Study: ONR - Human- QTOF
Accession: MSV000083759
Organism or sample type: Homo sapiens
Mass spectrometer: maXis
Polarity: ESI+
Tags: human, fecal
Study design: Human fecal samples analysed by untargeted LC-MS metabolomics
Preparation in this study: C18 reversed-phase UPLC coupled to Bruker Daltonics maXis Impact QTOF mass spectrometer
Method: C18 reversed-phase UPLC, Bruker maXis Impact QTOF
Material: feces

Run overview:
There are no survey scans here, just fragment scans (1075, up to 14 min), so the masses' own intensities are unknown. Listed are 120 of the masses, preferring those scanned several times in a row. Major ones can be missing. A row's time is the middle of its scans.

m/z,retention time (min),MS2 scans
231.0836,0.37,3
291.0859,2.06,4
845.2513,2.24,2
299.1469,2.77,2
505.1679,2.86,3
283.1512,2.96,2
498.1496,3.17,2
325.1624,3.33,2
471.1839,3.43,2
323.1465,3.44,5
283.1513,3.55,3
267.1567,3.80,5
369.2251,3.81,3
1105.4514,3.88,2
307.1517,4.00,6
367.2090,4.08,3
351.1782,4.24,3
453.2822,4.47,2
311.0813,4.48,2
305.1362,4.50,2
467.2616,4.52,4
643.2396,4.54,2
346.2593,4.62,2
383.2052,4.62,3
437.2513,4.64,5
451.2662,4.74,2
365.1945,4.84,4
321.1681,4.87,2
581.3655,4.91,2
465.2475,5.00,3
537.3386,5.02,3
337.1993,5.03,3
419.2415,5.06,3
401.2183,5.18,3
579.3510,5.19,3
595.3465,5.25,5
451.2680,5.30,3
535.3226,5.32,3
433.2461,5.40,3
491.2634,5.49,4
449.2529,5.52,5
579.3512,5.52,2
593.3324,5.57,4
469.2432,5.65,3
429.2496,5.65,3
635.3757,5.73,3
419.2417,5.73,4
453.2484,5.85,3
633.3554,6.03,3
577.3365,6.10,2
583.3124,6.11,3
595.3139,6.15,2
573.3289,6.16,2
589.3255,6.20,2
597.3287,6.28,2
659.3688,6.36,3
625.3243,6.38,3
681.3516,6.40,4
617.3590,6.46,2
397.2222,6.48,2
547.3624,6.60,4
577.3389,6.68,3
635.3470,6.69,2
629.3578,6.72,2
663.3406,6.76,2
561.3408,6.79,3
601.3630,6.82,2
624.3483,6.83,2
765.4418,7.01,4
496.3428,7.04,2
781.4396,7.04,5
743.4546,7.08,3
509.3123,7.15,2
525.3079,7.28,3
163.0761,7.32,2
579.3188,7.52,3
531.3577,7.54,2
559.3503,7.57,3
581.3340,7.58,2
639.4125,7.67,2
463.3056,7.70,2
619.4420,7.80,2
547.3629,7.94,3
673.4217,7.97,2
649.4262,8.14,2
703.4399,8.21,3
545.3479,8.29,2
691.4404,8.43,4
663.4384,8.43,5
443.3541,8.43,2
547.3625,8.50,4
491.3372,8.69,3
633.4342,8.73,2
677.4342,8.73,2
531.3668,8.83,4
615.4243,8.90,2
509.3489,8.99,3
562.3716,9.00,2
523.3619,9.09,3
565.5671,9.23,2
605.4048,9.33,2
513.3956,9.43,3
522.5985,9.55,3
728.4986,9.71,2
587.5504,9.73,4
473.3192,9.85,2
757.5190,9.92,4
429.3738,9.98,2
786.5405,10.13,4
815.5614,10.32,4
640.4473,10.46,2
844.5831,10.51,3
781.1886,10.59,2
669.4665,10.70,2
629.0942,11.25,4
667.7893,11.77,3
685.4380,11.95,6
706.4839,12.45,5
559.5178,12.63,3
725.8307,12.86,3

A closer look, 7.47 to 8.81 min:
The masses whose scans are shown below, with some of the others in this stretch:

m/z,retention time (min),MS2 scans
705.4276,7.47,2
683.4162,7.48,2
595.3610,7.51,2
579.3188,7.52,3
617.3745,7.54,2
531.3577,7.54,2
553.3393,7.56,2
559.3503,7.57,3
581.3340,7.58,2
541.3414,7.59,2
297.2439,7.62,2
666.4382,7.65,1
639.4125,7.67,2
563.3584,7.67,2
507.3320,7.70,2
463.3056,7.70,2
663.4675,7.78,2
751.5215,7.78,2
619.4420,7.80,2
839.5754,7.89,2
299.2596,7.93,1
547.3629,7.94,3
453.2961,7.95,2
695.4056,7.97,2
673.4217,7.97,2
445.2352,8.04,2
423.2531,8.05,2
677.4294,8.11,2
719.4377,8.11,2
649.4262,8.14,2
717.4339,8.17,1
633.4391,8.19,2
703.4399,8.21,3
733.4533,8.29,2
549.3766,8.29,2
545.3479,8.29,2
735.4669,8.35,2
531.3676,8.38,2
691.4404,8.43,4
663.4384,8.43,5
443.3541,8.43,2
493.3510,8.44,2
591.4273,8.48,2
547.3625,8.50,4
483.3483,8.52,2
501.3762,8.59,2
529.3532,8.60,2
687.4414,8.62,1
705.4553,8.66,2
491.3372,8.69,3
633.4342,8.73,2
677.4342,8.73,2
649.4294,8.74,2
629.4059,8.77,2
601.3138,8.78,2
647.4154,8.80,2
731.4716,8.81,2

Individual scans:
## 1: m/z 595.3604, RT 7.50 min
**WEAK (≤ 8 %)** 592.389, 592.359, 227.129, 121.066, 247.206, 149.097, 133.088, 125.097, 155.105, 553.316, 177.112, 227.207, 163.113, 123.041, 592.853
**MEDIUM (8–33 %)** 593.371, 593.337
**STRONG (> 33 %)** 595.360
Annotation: Mass differences fit C3H6 to 553.316. No formula scored well. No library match.

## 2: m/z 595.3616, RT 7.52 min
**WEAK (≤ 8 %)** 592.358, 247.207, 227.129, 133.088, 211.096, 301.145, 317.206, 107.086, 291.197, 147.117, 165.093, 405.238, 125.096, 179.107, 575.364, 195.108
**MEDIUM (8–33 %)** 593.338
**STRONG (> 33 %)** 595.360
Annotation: Best ion formula, uncertain: C34H52NaO7+.

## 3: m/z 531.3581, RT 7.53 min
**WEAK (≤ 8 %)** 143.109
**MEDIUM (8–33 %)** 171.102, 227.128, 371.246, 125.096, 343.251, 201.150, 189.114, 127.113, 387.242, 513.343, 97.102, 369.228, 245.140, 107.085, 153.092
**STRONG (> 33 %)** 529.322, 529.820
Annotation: Mass differences fit H2O to 513.343. Low-mass fragments fit 97.102 C7H13+. No formula scored well. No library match.

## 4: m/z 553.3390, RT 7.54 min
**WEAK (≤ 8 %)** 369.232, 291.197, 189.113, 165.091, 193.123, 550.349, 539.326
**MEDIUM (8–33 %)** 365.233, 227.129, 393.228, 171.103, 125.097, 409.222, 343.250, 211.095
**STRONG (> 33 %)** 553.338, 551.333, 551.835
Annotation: Best ion formula, uncertain: C28H50NaO9+.

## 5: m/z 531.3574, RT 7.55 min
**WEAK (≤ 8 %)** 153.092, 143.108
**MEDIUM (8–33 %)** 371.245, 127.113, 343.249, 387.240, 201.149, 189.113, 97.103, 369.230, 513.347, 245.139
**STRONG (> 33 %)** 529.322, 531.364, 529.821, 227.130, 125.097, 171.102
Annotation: Mass differences fit H2O to 513.347. Low-mass fragments fit 97.103 C7H13+. No formula scored well. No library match.

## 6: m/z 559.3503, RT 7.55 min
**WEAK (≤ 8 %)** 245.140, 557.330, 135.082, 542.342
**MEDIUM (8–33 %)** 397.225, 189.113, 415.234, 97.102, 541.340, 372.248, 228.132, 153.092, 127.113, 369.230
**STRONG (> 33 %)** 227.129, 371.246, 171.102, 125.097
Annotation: Best ion formula, uncertain: C29H51O10+.
Annotated peaks:
- 541.340 C29H49O9+ (H2O lost)
- 415.234 C21H35O8+
- 397.225 C21H33O7+
- 371.246 C20H35O6+
- 369.230 C20H33O6+
- 245.140 C12H21O5+
- 227.129 C12H19O4+
- 189.113 C9H17O4+
- 171.102 C9H15O3+
- 153.092 C9H13O2+
- 135.082 C9H11O+
- 127.113 C8H15O+
- 97.102 C7H13+

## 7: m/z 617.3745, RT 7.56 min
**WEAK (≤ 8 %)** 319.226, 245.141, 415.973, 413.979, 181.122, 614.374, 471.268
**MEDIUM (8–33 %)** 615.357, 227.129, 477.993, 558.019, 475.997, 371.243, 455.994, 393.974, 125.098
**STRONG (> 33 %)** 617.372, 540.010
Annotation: No formula scored well. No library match.

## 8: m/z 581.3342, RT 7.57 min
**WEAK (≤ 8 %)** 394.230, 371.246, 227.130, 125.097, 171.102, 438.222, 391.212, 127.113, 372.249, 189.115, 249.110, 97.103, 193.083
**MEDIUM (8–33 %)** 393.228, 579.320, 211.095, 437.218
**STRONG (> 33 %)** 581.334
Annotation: Best ion formula, uncertain: C29H50NaO10+.
Annotated peaks:
- 581.334 C29H50NaO10+ precursor
- 437.218 C21H34NaO8+
- 391.212 C20H32NaO6+
- 371.246 C20H35O6+
- 227.130 C12H19O4+
- 193.083 C9H14NaO3+
- 171.102 C9H15O3+
- 127.113 C8H15O+
- 97.103 C7H13+

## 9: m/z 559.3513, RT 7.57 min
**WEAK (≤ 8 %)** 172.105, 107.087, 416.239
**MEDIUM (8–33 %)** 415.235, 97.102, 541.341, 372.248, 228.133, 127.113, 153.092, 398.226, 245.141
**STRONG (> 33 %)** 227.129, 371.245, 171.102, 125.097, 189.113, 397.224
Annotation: Best ion formula, uncertain: C29H51O10+.
Annotated peaks:
- 541.341 C29H49O9+ (H2O lost)
- 415.235 C21H35O8+
- 397.224 C21H33O7+
- 371.245 C20H35O6+
- 245.141 C12H21O5+
- 227.129 C12H19O4+
- 189.113 C9H17O4+
- 171.102 C9H15O3+
- 153.092 C9H13O2+
- 127.113 C8H15O+
- 107.087 C8H11+
- 97.102 C7H13+

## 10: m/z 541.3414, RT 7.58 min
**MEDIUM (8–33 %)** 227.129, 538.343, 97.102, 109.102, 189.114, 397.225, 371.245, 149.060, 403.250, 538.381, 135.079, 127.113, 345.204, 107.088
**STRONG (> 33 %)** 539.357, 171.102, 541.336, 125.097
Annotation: Best ion formula, uncertain: C29H49O9+. This ion alone may not settle the call. Confidence 0.70.
Annotated peaks:
- 541.336 C29H49O9+ precursor
- 397.225 C21H33O7+
- 371.245 C20H35O6+
- 227.129 C12H19O4+
- 189.114 C9H17O4+
- 171.102 C9H15O3+
- 149.060 C9H9O2+
- 135.079 C9H11O+
- 127.113 C8H15O+
- 109.102 C8H13+
- 97.102 C7H13+

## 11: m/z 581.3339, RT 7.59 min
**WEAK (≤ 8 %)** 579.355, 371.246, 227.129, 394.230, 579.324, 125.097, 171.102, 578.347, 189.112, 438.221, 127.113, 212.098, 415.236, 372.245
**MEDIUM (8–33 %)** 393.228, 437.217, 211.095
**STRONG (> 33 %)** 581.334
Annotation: Best ion formula, uncertain: C29H50NaO10+.
Annotated peaks:
- 581.334 C29H50NaO10+ precursor
- 437.217 C21H34NaO8+
- 415.236 C21H35O8+
- 371.246 C20H35O6+
- 227.129 C12H19O4+
- 189.112 C9H17O4+
- 171.102 C9H15O3+
- 127.113 C8H15O+

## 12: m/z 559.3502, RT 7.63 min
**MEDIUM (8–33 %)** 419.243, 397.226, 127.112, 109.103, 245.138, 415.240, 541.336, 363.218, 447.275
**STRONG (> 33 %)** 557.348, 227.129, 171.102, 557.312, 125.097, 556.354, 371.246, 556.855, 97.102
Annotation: Best ion formula, uncertain: C29H51O10+. Confidence 0.86. Likely class: Glycerolipids. This ion alone may not settle the call.
Annotated peaks:
- 541.336 C29H49O9+ (H2O lost)
- 447.275 C26H39O6+
- 397.226 C21H33O7+
- 371.246 C20H35O6+
- 245.138 C12H21O5+
- 227.129 C12H19O4+
- 171.102 C9H15O3+
- 127.112 C8H15O+
- 97.102 C7H13+

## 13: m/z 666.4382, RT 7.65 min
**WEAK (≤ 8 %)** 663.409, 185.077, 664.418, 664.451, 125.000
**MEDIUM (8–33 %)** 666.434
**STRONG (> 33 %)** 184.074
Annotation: Likely the lipid PC 25:1;O2 (C33H64NO10P, [M+H]+). Confidence 0.81.

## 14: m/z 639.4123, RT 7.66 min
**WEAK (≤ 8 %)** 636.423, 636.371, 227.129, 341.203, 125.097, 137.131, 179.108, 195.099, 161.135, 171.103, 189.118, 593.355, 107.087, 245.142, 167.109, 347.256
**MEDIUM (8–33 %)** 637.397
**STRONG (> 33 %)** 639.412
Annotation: Low-mass fragments fit 107.087 C8H11+. No formula scored well. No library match.

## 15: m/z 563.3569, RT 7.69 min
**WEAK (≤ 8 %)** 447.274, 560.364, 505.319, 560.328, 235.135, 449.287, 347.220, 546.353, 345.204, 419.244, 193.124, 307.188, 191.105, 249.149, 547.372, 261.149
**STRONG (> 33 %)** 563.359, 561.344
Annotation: Best ion formula, uncertain: C30H52NaO8+. This scan alone may not settle the call.

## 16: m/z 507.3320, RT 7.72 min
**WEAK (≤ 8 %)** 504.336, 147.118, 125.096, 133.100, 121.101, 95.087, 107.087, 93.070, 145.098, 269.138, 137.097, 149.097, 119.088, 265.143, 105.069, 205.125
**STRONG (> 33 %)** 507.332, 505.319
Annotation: Candidate ion formulas, none certain: C29H47O7+ 0.52. Top candidate: [M+H]+ of C29H46O7. If C29H47O7+: assigned ions: 269.138 C14H21O5+, 265.143 C15H21O4+, 205.125 C13H17O2+, 149.097 C10H13O+, 147.118 C11H15+, 137.097 C9H13O+, 133.100 C10H13+, 121.101 C9H13+, 107.087 C8H11+, 105.069 C8H9+, 95.087 C7H11+, 93.070 C7H9+. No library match.

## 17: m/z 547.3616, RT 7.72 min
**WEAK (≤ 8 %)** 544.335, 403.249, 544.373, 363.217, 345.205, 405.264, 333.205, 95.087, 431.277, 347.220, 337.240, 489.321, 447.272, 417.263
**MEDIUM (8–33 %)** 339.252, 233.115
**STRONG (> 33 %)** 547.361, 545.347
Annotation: Low-mass fragments fit 95.087 C7H11+. Candidate ion formulas, none certain: C32H51O7+ 0.23. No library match.

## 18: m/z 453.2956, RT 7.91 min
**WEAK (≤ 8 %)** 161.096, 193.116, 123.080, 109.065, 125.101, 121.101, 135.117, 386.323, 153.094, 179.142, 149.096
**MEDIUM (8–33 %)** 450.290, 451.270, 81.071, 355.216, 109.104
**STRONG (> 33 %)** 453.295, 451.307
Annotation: Low-mass fragments fit 81.071 C6H9+. No formula scored well. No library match.

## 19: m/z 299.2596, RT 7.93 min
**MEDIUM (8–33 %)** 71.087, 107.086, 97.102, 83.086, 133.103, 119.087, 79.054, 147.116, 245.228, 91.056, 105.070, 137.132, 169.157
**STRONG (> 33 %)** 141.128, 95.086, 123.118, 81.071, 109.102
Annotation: Tentatively 10-Oxooctadecanoic acid, CCCCCCCCC(=O)CCCCCCCCC(=O)O (C18H34O3, [M+H]+). Confidence 0.65. Likely class: Fatty Acyls.
Annotated peaks:
- 245.228 C18H29+ (3 H2O lost)
- 169.157 C11H21O+
- 147.116 C11H15+
- 141.128 C9H17O+
- 137.132 C10H17+
- 133.103 C10H13+
- 123.118 C9H15+
- 119.087 C9H11+
- 109.102 C8H13+
- 107.086 C8H11+
- 105.070 C8H9+
- 97.102 C7H13+
- 95.086 C7H11+
- 91.056 C7H7+
- 83.086 C6H11+
- 81.071 C6H9+
- 79.054 C6H7+
- 71.087 C5H11+
Chance of each structure for C18H34O3 [M+H]+:
- 10-Oxooctadecanoic acid, CCCCCCCCC(=O)CCCCCCCCC(=O)O 65%
- not listed 35%

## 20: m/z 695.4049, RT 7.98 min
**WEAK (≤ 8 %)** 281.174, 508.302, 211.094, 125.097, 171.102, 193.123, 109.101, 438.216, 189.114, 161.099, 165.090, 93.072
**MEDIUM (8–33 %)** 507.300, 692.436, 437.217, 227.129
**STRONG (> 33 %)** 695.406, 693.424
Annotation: Low-mass fragments fit 93.072 C7H9+. No formula scored well. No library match.

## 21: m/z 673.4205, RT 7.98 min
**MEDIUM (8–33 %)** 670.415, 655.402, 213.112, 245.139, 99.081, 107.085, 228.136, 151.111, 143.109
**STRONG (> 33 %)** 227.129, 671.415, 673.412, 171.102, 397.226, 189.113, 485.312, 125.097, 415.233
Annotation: No formula scored well. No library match.

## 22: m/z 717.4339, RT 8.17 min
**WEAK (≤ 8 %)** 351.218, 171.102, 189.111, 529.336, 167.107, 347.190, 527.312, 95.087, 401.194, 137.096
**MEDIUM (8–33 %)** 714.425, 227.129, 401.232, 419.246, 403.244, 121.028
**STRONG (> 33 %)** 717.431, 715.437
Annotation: Low-mass fragments fit 95.087 C7H11+. No formula scored well. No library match.

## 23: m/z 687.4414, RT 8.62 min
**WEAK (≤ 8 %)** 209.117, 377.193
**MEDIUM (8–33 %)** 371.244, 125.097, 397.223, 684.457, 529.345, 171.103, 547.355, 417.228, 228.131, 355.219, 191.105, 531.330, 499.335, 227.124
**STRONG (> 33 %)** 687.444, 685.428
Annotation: No formula scored well. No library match.

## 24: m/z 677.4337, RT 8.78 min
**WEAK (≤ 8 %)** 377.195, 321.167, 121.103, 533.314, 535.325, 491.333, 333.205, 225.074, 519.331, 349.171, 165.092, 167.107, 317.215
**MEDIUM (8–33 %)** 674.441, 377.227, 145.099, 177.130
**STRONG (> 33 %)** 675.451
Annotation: Low-mass fragments fit 121.103 C9H13+. No formula scored well. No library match.

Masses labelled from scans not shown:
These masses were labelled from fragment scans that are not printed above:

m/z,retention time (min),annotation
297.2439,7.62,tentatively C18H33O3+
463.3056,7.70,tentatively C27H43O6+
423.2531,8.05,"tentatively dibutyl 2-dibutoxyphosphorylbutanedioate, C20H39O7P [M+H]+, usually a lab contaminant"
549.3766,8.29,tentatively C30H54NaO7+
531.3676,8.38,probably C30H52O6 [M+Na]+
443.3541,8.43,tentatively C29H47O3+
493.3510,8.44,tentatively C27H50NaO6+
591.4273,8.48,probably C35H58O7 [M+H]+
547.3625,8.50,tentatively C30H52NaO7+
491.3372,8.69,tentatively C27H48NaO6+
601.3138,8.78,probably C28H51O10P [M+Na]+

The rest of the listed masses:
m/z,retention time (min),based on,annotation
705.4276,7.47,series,"likely a PEG-type polymer or detergent, one of a series 44.026 Da apart in neutral mass"
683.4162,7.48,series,"likely a PEG-type polymer or detergent, one of a series 44.026 Da apart in neutral mass"
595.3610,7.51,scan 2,tentatively C34H52NaO7+
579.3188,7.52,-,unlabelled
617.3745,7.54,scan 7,unlabelled
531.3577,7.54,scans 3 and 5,unlabelled
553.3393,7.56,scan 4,tentatively C28H50NaO9+
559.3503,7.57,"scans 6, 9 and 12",tentatively C29H51O10+
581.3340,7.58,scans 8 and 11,tentatively C29H50NaO10+
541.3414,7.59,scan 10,tentatively C29H49O9+
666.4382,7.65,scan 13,"likely PC 25:1;O2, C33H64NO10P [M+H]+"
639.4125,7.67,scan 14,unlabelled
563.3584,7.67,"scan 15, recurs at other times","tentatively C30H52NaO8+ (perhaps background, or a peak's tail)"
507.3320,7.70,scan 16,unlabelled
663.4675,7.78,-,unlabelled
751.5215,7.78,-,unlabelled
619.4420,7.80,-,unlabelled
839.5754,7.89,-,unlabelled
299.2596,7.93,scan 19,"tentatively 10-Oxooctadecanoic acid, C18H34O3 [M+H]+"
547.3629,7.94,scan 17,unlabelled
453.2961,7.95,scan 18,unlabelled
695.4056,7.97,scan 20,unlabelled
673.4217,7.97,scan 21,unlabelled
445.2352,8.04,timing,"probably [M+Na]+ of the molecule that gives 423.2531 (tentatively dibutyl 2-dibutoxyphosphorylbutanedioate), usually a lab contaminant"
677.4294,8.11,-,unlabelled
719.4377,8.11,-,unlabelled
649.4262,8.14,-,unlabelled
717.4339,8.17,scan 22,unlabelled
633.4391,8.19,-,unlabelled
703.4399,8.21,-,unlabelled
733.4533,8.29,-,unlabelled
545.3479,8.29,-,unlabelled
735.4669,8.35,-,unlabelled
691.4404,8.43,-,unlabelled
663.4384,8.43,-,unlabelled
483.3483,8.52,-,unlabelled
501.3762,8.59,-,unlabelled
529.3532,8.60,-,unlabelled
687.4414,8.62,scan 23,unlabelled
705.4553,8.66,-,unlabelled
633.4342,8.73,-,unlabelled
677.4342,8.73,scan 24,unlabelled
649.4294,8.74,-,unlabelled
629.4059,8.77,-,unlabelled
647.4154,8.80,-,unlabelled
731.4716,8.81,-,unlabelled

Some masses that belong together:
- At 8.05 min, 2 masses probably come from one molecule, tentatively dibutyl 2-dibutoxyphosphorylbutanedioate (C20H39O7P), usually a lab contaminant: 423.2531 [M+H]+ and 445.2352 [M+Na]+.